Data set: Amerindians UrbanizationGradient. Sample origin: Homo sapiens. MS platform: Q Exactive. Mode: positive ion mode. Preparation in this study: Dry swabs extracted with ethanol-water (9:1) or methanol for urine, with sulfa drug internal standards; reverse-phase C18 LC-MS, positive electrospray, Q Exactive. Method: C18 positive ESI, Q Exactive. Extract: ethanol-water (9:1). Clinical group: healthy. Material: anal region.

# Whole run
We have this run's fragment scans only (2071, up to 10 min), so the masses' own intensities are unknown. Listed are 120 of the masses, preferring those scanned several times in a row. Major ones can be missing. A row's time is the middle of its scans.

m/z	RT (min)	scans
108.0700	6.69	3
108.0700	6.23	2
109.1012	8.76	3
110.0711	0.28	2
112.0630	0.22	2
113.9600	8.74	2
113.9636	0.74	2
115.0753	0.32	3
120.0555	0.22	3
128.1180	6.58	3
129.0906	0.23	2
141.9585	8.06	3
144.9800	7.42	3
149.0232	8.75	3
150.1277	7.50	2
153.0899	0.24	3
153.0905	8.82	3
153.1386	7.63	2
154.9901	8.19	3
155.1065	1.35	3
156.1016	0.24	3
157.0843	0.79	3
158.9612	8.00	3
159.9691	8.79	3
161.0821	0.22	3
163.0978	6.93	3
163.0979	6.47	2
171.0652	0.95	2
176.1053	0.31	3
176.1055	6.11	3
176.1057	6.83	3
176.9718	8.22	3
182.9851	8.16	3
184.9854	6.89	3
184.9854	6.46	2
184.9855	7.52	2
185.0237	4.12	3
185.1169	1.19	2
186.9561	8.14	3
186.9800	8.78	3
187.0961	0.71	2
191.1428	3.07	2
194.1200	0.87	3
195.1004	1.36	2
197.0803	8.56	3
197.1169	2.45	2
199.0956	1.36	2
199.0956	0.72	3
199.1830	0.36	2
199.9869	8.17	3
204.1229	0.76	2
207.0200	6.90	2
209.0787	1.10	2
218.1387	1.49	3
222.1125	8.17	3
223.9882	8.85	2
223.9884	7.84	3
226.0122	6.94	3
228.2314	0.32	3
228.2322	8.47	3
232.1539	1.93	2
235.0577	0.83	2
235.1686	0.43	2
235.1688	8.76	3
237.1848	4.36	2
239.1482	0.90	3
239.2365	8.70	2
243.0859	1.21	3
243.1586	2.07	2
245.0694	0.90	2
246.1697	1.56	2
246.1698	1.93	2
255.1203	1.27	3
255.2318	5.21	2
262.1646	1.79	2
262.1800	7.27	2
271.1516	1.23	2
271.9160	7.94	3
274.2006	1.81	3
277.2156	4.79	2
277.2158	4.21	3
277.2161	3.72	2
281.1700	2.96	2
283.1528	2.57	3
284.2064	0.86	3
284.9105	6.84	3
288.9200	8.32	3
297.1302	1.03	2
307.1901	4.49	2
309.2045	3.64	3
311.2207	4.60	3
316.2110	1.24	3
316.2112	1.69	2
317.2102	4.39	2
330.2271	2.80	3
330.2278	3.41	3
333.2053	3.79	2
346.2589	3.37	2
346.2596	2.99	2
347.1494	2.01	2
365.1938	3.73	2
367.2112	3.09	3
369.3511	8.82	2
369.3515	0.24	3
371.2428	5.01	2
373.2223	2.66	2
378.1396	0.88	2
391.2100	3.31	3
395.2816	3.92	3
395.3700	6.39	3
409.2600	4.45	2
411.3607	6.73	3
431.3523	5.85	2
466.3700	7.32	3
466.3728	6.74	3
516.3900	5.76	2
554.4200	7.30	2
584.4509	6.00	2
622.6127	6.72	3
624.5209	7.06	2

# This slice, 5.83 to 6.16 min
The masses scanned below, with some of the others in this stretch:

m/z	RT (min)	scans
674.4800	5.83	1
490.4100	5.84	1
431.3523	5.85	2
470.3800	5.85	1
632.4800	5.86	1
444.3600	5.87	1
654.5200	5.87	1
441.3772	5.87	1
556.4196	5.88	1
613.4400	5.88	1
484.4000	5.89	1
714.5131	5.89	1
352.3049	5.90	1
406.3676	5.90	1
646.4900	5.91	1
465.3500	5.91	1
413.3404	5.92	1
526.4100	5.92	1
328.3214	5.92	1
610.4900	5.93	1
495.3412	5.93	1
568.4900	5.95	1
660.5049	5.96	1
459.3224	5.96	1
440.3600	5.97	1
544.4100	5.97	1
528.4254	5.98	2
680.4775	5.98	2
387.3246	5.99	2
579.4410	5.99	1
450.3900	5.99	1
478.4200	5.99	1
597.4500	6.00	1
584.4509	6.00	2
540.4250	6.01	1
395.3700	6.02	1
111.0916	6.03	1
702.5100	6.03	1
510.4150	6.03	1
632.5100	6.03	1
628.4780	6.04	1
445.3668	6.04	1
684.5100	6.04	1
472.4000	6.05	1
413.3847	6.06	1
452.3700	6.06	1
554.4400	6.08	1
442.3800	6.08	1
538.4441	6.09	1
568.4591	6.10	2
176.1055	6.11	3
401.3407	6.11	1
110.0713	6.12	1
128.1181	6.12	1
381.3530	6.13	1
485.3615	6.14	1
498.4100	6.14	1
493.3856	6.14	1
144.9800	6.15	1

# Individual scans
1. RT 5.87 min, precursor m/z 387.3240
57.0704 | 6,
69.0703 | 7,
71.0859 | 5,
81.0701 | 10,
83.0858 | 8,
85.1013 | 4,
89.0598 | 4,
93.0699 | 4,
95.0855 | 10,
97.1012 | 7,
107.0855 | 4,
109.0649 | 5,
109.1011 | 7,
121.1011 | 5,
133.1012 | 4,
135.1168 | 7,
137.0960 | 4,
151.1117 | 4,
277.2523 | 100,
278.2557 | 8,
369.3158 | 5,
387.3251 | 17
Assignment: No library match. Tentative formulas, best first: C26H43O2+, score 0.89. If C26H43O2+: assigned product ions: 369.3158 C26H41O+, 277.2523 C19H33O+, 137.0960 C9H13O+, 135.1168 C10H15+, 109.1011 C8H13+, 109.0649 C7H9O+, 107.0855 C8H11+, 97.1012 C7H13+, 95.0855 C7H11+, 83.0858 C6H11+, 81.0701 C6H9+, 71.0859 C5H11+, 69.0703 C5H9+, 57.0704 C4H9+.

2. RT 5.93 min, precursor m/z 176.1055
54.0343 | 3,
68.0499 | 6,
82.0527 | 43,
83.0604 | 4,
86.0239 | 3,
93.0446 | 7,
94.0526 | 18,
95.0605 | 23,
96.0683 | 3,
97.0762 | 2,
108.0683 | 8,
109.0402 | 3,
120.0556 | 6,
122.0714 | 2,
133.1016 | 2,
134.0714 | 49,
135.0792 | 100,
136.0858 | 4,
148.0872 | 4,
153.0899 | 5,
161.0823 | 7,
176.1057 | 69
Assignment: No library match. Formula: undetermined. Small ions: 120.0556 C6H6N3+, 68.0499 C4H6N+.

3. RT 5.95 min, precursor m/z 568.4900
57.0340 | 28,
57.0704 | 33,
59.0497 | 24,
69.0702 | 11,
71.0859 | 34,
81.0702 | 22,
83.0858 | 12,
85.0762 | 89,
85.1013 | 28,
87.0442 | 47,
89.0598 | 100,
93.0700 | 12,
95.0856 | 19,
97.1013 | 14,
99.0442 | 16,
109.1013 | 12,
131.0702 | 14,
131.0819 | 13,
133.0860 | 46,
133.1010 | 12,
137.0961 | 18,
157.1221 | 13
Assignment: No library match. Formula: undetermined. Small ions: 109.1013 C8H13+, 99.0442 C5H7O2+, 97.1013 C7H13+, 95.0856 C7H11+, 93.0700 C7H9+, 89.0598 C4H9O2+, 87.0442 C4H7O2+, 85.1013 C6H13+, 85.0762 C4H9N2+, 83.0858 C6H11+, 81.0702 C6H9+, 71.0859 C5H11+, 69.0702 C5H9+, 59.0497 C3H7O+, 57.0704 C4H9+, 57.0340 C3H5O+. Commonly read as 89.0598 (polyethylene glycol unit), though other structures fit.

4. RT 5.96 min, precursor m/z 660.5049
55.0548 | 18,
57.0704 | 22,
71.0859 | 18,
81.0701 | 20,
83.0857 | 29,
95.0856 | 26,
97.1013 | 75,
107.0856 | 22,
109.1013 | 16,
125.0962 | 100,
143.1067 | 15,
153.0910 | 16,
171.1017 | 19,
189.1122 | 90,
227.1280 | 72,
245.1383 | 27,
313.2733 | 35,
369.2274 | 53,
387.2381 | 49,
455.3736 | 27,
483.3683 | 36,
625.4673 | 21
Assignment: Tentative composition C36H70NO9+.
Peak formulas, by exact mass:
  55.0548: C4H7+
  57.0704: C4H9+
  71.0859: C5H11+
  81.0701: C6H9+
  83.0857: C6H11+
  95.0856: C7H11+
  97.1013: C7H13+
  107.0856: C8H11+
  109.1013: C8H13+
  143.1067: C8H15O2+
  153.0910: C9H13O2+
  171.1017: C9H15O3+
  189.1122: C9H17O4+
  227.1280: C12H19O4+
  245.1383: C12H21O5+
  313.2733: C19H37O3+
  387.2381: C20H35O7+
  455.3736: C27H51O5+
  483.3683: C28H51O6+
  625.4673: C36H65O8+ (H2O + NH3 lost)

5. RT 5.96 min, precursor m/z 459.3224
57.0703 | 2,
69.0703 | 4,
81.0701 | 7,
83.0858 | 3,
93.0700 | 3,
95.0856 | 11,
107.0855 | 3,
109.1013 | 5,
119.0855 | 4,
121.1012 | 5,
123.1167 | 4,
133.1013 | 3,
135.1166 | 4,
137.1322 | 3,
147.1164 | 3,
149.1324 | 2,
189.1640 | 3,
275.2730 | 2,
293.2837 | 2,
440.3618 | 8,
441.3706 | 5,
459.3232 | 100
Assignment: Tentative composition C30H44NaO2+. Another ion of the same compound would help confirm this. Confidence 0.77.
Peak formulas, by exact mass:
  57.0703: C4H9+
  69.0703: C5H9+
  81.0701: C6H9+
  83.0858: C6H11+
  93.0700: C7H9+
  95.0856: C7H11+
  107.0855: C8H11+
  109.1013: C8H13+
  119.0855: C9H11+
  123.1167: C9H15+
  135.1166: C10H15+
  137.1322: C10H17+
  147.1164: C11H15+
  149.1324: C11H17+
  189.1640: C14H21+
  275.2730: C20H35+
  293.2837: C20H37O+
  459.3232: C30H44NaO2+ precursor

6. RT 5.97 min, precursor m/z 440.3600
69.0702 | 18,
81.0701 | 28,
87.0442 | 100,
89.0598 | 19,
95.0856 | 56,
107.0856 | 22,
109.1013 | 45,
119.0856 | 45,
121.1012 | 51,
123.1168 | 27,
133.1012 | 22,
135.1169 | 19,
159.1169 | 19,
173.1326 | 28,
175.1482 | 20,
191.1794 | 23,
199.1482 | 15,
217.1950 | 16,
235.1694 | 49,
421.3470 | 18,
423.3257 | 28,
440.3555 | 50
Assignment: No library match. Formula: undetermined. Small ions: 173.1326 C13H17+, 159.1169 C12H15+, 135.1169 C10H15+, 123.1168 C9H15+, 119.0856 C9H11+, 109.1013 C8H13+, 107.0856 C8H11+, 95.0856 C7H11+, 89.0598 C4H9O2+, 87.0442 C4H7O2+, 81.0701 C6H9+, 69.0702 C5H9+. Commonly read as 89.0598 (polyethylene glycol unit), though other structures fit.

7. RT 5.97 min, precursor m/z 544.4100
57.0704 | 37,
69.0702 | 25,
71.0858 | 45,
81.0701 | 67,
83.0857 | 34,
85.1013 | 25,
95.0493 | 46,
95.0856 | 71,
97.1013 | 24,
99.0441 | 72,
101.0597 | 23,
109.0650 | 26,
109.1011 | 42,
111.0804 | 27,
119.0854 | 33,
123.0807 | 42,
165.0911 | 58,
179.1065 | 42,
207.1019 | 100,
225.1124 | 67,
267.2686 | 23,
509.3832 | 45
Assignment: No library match. Tentative formulas, best first: C32H54N3O4+, score 0.35. Small ions: 119.0854 C9H11+, 109.1011 C8H13+, 109.0650 C7H9O+, 97.1013 C7H13+, 95.0856 C7H11+, 95.0493 C6H7O+, 85.1013 C6H13+, 83.0857 C6H11+, 81.0701 C6H9+, 71.0858 C5H11+, 69.0702 C5H9+, 57.0704 C4H9+.

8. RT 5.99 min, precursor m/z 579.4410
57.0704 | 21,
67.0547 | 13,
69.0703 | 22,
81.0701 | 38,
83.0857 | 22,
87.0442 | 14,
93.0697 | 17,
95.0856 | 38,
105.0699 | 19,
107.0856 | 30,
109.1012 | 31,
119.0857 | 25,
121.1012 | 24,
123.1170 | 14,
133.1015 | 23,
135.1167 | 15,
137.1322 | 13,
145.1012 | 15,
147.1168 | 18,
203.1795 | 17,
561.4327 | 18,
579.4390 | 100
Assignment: Ion formula C38H59O4+; adduct and structure open. This scan alone may not settle the call. Confidence 0.96.
Peak formulas, by exact mass:
  57.0704: C4H9+
  67.0547: C5H7+
  69.0703: C5H9+
  81.0701: C6H9+
  83.0857: C6H11+
  87.0442: C4H7O2+
  93.0697: C7H9+
  95.0856: C7H11+
  105.0699: C8H9+
  107.0856: C8H11+
  109.1012: C8H13+
  119.0857: C9H11+
  123.1170: C9H15+
  135.1167: C10H15+
  137.1322: C10H17+
  145.1012: C11H13+
  147.1168: C11H15+
  203.1795: C15H23+
  561.4327: C38H57O3+ (H2O lost)
  579.4390: C38H59O4+ precursor

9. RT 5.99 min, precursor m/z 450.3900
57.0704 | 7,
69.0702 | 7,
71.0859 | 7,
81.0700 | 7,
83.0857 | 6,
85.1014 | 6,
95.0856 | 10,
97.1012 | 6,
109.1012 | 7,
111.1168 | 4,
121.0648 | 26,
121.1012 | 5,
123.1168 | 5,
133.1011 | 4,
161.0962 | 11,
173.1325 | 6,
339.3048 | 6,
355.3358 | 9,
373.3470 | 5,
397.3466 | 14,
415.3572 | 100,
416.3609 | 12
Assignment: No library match. Formula: undetermined. Small ions: 173.1325 C13H17+, 109.1012 C8H13+, 97.1012 C7H13+, 95.0856 C7H11+, 85.1014 C6H13+, 83.0857 C6H11+, 81.0700 C6H9+, 71.0859 C5H11+, 69.0702 C5H9+, 57.0704 C4H9+.

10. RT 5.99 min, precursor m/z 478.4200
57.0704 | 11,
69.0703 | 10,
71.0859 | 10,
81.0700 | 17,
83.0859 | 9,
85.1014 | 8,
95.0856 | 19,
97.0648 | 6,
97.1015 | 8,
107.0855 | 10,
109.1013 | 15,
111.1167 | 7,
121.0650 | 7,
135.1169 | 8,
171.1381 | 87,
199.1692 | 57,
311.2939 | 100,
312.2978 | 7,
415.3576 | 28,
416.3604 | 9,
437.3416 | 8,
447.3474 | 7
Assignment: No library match. Formula: undetermined. Small ions: 135.1169 C10H15+, 121.0650 C8H9O+, 111.1167 C8H15+, 109.1013 C8H13+, 107.0855 C8H11+, 97.1015 C7H13+, 95.0856 C7H11+, 85.1014 C6H13+, 83.0859 C6H11+, 81.0700 C6H9+, 71.0859 C5H11+, 69.0703 C5H9+, 57.0704 C4H9+.

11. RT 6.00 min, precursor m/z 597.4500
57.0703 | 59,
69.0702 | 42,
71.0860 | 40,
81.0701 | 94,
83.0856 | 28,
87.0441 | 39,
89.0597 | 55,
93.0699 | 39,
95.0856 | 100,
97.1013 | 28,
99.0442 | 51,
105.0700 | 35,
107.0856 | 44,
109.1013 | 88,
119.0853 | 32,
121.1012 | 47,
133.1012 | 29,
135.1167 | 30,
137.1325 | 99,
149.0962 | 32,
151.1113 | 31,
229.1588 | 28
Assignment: Tentative composition C38H61O5+. Another ion of the same compound would help confirm this. Confidence 0.86.
Peak formulas, by exact mass:
  57.0703: C4H9+
  69.0702: C5H9+
  71.0860: C5H11+
  81.0701: C6H9+
  83.0856: C6H11+
  87.0441: C4H7O2+
  93.0699: C7H9+
  95.0856: C7H11+
  97.1013: C7H13+
  99.0442: C5H7O2+
  105.0700: C8H9+
  107.0856: C8H11+
  109.1013: C8H13+
  119.0853: C9H11+
  135.1167: C10H15+
  137.1325: C10H17+
  149.0962: C10H13O+
  151.1113: C10H15O+
  229.1588: C16H21O+

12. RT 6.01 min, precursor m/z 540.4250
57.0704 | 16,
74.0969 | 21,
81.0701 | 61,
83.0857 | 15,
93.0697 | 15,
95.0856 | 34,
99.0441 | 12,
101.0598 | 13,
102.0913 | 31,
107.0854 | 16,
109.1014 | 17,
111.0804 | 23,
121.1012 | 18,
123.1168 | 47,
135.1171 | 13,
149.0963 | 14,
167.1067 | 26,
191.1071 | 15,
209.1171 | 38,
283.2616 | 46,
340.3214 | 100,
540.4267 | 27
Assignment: Ion C31H58NO6+, likely [M+H]+ of C31H57NO6; structure open. Confidence 0.88. Likely class: Fatty Acyls. This scan alone may not settle the call.
Chance of each structure for C31H57NO6 [M+H]+:
  CCCCCCCCCCCCCCCC(=O)OCCN1C(C)(C)CC(OC(=O)CCC(=O)O)CC1(C)C (in silico), p=20%
  something else, p=80%
Peak formulas, by exact mass:
  57.0704: C4H9+
  74.0969: C4H12N+
  81.0701: C6H9+
  83.0857: C6H11+
  93.0697: C7H9+
  95.0856: C7H11+
  99.0441: C5H7O2+
  101.0598: C5H9O2+
  102.0913: C5H12NO+
  107.0854: C8H11+
  109.1014: C8H13+
  111.0804: C7H11O+
  123.1168: C9H15+
  135.1171: C10H15+
  149.0963: C10H13O+
  167.1067: C10H15O2+
  191.1071: C12H15O2+
  209.1171: C12H17O3+
  340.3214: C21H42NO2+
  540.4267: C31H58NO6+ precursor

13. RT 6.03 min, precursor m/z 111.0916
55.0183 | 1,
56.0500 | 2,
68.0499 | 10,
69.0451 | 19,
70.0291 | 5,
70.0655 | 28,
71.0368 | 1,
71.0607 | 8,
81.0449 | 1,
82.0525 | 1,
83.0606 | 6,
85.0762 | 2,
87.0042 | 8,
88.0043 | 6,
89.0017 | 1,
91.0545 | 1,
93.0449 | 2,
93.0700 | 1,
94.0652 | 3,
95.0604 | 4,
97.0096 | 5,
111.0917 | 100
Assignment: Ion formula C6H11N2+; adduct and structure open. Confidence 1.00.
Peak formulas, by exact mass:
  56.0500: C3H6N+ (C3H5N lost)
  68.0499: C4H6N+ (C2H5N lost)
  69.0451: C3H5N2+ (C3H6 lost)
  70.0655: C4H8N+ (C2H3N lost)
  71.0607: C3H7N2+ (C3H4 lost)
  83.0606: C4H7N2+ (C2H4 lost)
  85.0762: C4H9N2+ (C2H2 lost)
  94.0652: C6H8N+ (NH3 lost)
  95.0604: C5H7N2+ (CH4 lost)
  111.0917: C6H11N2+ precursor

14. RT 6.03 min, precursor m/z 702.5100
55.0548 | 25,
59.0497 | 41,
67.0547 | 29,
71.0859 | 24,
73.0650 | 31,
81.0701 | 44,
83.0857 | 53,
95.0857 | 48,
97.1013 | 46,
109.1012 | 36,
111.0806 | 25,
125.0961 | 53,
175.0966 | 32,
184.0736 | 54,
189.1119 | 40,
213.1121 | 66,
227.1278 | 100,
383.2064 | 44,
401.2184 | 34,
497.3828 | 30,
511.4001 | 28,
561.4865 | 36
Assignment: Level 4: C38H73NO8P+.
Peak formulas, by exact mass:
  55.0548: C4H7+
  59.0497: C3H7O+
  67.0547: C5H7+
  71.0859: C5H11+
  73.0650: C4H9O+
  81.0701: C6H9+
  83.0857: C6H11+
  95.0857: C7H11+
  97.1013: C7H13+
  109.1012: C8H13+
  111.0806: C7H11O+
  175.0966: C8H15O4+
  184.0736: C5H15NO4P+
  189.1119: C9H17O4+
  213.1121: C11H17O4+
  227.1278: C12H19O4+
  561.4865: C36H65O4+

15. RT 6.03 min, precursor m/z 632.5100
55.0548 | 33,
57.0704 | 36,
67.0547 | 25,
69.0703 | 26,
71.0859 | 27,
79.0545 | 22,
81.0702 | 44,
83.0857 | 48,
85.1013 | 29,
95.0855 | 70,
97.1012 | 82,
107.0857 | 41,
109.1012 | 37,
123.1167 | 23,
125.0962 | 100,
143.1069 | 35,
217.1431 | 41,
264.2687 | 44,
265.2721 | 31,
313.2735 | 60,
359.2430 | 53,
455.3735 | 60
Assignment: Ion formula C35H70NO8+; adduct and structure open. Confidence 1.00.
Peak formulas, by exact mass:
  55.0548: C4H7+
  57.0704: C4H9+
  67.0547: C5H7+
  69.0703: C5H9+
  71.0859: C5H11+
  79.0545: C6H7+
  81.0702: C6H9+
  83.0857: C6H11+
  85.1013: C6H13+
  95.0855: C7H11+
  97.1012: C7H13+
  107.0857: C8H11+
  109.1012: C8H13+
  123.1167: C9H15+
  143.1069: C8H15O2+
  217.1431: C11H21O4+
  264.2687: C18H34N+
  313.2735: C19H37O3+
  359.2430: C19H35O6+
  455.3735: C27H51O5+

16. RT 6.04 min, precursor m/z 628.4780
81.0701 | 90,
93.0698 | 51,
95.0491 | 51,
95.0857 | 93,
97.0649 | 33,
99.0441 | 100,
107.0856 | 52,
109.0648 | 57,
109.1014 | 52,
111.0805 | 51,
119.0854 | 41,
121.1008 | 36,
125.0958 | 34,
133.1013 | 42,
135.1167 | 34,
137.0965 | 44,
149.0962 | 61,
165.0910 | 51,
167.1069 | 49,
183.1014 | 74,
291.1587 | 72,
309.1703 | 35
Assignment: Tentative composition C35H66NO8+. Confidence 0.64.
Peak formulas, by exact mass:
  81.0701: C6H9+
  93.0698: C7H9+
  95.0491: C6H7O+
  95.0857: C7H11+
  97.0649: C6H9O+
  99.0441: C5H7O2+
  107.0856: C8H11+
  109.0648: C7H9O+
  109.1014: C8H13+
  111.0805: C7H11O+
  119.0854: C9H11+
  135.1167: C10H15+
  137.0965: C9H13O+
  149.0962: C10H13O+
  165.0910: C10H13O2+
  167.1069: C10H15O2+
  183.1014: C10H15O3+
  291.1587: C17H23O4+
  309.1703: C17H25O5+

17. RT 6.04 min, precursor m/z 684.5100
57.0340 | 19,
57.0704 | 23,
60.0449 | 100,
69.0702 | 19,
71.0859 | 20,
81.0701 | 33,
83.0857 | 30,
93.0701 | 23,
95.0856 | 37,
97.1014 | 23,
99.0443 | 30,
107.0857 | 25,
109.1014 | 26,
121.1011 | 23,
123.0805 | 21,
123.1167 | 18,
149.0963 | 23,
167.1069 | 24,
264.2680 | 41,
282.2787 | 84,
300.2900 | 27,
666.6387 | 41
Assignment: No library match. Formula: undetermined. Small ions: 149.0963 C10H13O+, 123.1167 C9H15+, 109.1014 C8H13+, 107.0857 C8H11+, 99.0443 C5H7O2+, 97.1014 C7H13+, 95.0856 C7H11+, 93.0701 C7H9+, 83.0857 C6H11+, 81.0701 C6H9+, 71.0859 C5H11+, 69.0702 C5H9+, 60.0449 C2H6NO+, 57.0704 C4H9+, 57.0340 C3H5O+.

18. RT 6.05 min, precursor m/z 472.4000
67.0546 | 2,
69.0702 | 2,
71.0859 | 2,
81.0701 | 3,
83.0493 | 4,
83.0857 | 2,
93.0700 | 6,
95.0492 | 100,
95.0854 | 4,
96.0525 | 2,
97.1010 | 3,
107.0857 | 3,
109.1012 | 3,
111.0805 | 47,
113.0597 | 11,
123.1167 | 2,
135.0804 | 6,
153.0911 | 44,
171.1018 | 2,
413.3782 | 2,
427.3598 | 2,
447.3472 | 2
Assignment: Tentative composition C27H54NO5+. This scan alone may not settle the call. Confidence 0.74.
Peak formulas, by exact mass:
  83.0493: C5H7O+
  93.0700: C7H9+
  95.0492: C6H7O+
  95.0854: C7H11+
  111.0805: C7H11O+
  113.0597: C6H9O2+
  135.0804: C9H11O+
  153.0911: C9H13O2+

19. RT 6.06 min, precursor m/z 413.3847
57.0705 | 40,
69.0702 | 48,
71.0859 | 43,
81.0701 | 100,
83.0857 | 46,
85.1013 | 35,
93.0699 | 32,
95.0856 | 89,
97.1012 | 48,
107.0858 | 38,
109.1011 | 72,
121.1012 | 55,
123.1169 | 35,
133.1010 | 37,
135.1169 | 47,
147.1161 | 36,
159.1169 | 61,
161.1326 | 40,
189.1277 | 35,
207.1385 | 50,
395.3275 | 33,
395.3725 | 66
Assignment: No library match. Tentative formulas, best first: C23H49N4O2+, score 0.89. If right, neutral C23H48N4O2, [M+H]+. If C23H49N4O2+: peaks explained: 395.3725 C23H47N4O+, 207.1385 C13H19O2+, 189.1277 C13H17O+, 161.1326 C12H17+, 159.1169 C12H15+, 147.1161 C11H15+, 135.1169 C10H15+, 123.1169 C9H15+, 109.1011 C8H13+, 107.0858 C8H11+, 97.1012 C7H13+, 95.0856 C7H11+, 93.0699 C7H9+, 85.1013 C6H13+, 83.0857 C6H11+, 81.0701 C6H9+, 71.0859 C5H11+, 69.0702 C5H9+, 57.0705 C4H9+.

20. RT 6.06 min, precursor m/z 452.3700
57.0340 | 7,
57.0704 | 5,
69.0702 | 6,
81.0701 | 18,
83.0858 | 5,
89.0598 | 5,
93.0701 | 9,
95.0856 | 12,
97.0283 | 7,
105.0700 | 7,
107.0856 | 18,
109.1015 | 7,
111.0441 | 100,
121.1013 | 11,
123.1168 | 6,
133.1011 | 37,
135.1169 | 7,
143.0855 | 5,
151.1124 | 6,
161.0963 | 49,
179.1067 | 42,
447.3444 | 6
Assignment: Tentative composition C27H50NO4+. Confidence 0.59.
Peak formulas, by exact mass:
  57.0340: C3H5O+
  57.0704: C4H9+
  69.0702: C5H9+
  81.0701: C6H9+
  83.0858: C6H11+
  93.0701: C7H9+
  95.0856: C7H11+
  97.0283: C5H5O2+
  105.0700: C8H9+
  107.0856: C8H11+
  109.1015: C8H13+
  111.0441: C6H7O2+
  123.1168: C9H15+
  135.1169: C10H15+
  143.0855: C11H11+
  151.1124: C10H15O+
  161.0963: C11H13O+
  179.1067: C11H15O2+

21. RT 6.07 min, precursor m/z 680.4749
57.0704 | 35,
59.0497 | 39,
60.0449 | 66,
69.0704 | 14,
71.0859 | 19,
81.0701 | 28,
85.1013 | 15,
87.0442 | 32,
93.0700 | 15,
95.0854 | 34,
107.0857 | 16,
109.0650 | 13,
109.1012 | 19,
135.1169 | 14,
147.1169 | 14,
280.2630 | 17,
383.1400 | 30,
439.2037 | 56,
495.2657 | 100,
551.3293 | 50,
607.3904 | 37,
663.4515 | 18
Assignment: Tentative composition C42H67NO4P+. Confidence 0.65.
Peak formulas, by exact mass:
  57.0704: C4H9+
  59.0497: C3H7O+
  69.0704: C5H9+
  71.0859: C5H11+
  81.0701: C6H9+
  85.1013: C6H13+
  93.0700: C7H9+
  95.0854: C7H11+
  107.0857: C8H11+
  109.0650: C7H9O+
  109.1012: C8H13+
  135.1169: C10H15+
  147.1169: C11H15+
  280.2630: C18H34NO+
  383.1400: C22H24O4P+
  439.2037: C26H32O4P+
  495.2657: C30H40O4P+
  551.3293: C34H48O4P+
  607.3904: C38H56O4P+ (C4H11N lost)
  663.4515: C42H64O4P+ (NH3 lost)

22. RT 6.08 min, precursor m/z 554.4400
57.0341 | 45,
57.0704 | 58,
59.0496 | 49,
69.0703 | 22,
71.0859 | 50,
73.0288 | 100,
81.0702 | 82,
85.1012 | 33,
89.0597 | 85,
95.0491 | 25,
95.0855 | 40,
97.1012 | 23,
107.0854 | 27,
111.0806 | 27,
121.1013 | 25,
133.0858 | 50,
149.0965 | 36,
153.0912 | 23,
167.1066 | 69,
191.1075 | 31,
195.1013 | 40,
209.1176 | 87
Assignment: Tentative composition C32H60NO6+. Another ion of the same compound would help confirm this. Confidence 0.75.
Peak formulas, by exact mass:
  57.0341: C3H5O+
  57.0704: C4H9+
  59.0496: C3H7O+
  69.0703: C5H9+
  71.0859: C5H11+
  73.0288: C3H5O2+
  81.0702: C6H9+
  85.1012: C6H13+
  95.0491: C6H7O+
  95.0855: C7H11+
  97.1012: C7H13+
  107.0854: C8H11+
  111.0806: C7H11O+
  149.0965: C10H13O+
  153.0912: C9H13O2+
  167.1066: C10H15O2+
  191.1075: C12H15O2+
  195.1013: C11H15O3+
  209.1176: C12H17O3+

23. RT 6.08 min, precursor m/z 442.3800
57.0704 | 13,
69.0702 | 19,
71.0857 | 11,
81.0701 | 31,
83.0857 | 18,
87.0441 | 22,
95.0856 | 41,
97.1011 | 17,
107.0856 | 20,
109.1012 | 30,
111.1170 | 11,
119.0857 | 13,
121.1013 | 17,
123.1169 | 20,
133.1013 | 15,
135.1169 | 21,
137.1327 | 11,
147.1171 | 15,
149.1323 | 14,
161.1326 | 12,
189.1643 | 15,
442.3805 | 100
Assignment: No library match. Tentative formulas, best first: C26H53NO2P+, score 0.23. Small ions: 161.1326 C12H17+, 149.1323 C11H17+, 147.1171 C11H15+, 137.1327 C10H17+, 135.1169 C10H15+, 123.1169 C9H15+, 119.0857 C9H11+, 111.1170 C8H15+, 109.1012 C8H13+, 107.0856 C8H11+, 97.1011 C7H13+, 95.0856 C7H11+, 87.0441 C4H7O2+, 83.0857 C6H11+, 81.0701 C6H9+, 71.0857 C5H11+, 69.0702 C5H9+, 57.0704 C4H9+.

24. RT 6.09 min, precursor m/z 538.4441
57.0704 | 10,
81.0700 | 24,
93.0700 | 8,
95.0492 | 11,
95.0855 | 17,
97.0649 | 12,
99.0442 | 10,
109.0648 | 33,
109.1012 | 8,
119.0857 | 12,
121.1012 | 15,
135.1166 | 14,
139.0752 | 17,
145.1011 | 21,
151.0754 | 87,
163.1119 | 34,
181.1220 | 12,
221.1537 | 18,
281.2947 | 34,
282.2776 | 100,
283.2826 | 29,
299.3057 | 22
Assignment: Tentative composition C32H60NO5+. This scan alone may not settle the call. Confidence 0.71.
Peak formulas, by exact mass:
  57.0704: C4H9+
  81.0700: C6H9+
  93.0700: C7H9+
  95.0492: C6H7O+
  95.0855: C7H11+
  97.0649: C6H9O+
  99.0442: C5H7O2+
  109.0648: C7H9O+
  109.1012: C8H13+
  119.0857: C9H11+
  135.1166: C10H15+
  139.0752: C8H11O2+
  145.1011: C11H13+
  151.0754: C9H11O2+
  163.1119: C11H15O+
  181.1220: C11H17O2+
  221.1537: C14H21O2+

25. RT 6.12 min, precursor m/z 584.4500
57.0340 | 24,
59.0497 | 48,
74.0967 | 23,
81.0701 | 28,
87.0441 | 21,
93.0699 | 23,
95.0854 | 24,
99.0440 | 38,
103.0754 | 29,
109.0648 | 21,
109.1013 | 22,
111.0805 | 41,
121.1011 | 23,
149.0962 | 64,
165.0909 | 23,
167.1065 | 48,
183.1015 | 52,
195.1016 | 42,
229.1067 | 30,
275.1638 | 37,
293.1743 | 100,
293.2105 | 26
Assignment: Tentative composition C33H62NO7+. Confidence 0.58.
Peak formulas, by exact mass:
  57.0340: C3H5O+
  59.0497: C3H7O+
  74.0967: C4H12N+
  81.0701: C6H9+
  87.0441: C4H7O2+
  93.0699: C7H9+
  95.0854: C7H11+
  99.0440: C5H7O2+
  103.0754: C5H11O2+
  109.0648: C7H9O+
  109.1013: C8H13+
  111.0805: C7H11O+
  149.0962: C10H13O+
  165.0909: C10H13O2+
  167.1065: C10H15O2+
  183.1015: C10H15O3+
  195.1016: C11H15O3+
  229.1067: C11H17O5+
  275.1638: C17H23O3+
  293.1743: C17H25O4+
  293.2105: C18H29O3+

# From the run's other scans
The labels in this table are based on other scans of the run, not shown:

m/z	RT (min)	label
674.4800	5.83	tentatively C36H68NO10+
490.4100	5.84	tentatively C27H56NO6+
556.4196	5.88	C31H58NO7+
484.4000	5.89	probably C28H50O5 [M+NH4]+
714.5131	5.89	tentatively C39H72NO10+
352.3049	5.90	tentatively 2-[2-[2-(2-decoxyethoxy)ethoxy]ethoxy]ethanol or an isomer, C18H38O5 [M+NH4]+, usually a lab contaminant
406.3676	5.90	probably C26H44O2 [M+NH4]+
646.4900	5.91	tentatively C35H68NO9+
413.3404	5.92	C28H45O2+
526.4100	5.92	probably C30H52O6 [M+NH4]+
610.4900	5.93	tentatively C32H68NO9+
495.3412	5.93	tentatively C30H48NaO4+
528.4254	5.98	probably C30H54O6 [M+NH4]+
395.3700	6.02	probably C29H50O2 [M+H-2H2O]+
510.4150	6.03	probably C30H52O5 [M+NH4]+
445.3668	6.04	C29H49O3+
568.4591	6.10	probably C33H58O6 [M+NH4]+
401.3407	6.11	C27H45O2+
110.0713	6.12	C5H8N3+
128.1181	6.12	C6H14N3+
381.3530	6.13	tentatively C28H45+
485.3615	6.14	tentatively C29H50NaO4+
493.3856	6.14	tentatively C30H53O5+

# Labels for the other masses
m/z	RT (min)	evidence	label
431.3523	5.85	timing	probably [M+H-2H2O]+ of the molecule that gives 484.4000 (C28H50O5)
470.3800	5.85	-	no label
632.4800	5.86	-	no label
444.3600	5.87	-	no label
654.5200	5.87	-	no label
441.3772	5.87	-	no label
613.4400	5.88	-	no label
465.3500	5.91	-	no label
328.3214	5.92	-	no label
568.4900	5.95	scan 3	no label
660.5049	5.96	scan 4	tentatively C36H70NO9+
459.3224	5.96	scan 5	tentatively C30H44NaO2+
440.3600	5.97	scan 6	no label
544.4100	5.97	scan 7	no label
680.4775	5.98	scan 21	tentatively C42H67NO4P+
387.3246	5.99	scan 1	no label
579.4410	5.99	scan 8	probably C38H59O4+
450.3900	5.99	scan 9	no label
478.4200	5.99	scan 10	no label
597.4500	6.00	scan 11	tentatively C38H61O5+
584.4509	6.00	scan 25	tentatively C33H62NO7+
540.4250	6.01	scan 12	probably C31H57NO6 [M+H]+
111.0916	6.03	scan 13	C6H11N2+
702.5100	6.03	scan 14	C38H73NO8P+
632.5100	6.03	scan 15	C35H70NO8+
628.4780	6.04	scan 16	tentatively C35H66NO8+
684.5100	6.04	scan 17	no label
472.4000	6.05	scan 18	tentatively C27H54NO5+
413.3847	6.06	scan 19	no label
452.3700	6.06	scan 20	tentatively C27H50NO4+
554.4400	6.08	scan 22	tentatively C32H60NO6+
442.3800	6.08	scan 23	no label
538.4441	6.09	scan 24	tentatively C32H60NO5+
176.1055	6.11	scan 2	no label
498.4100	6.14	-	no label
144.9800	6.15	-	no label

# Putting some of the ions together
- At 5.89 min, 2 masses probably come from one molecule, C28H50O5: 484.4000 [M+NH4]+ and 431.3523 [M+H-2H2O]+.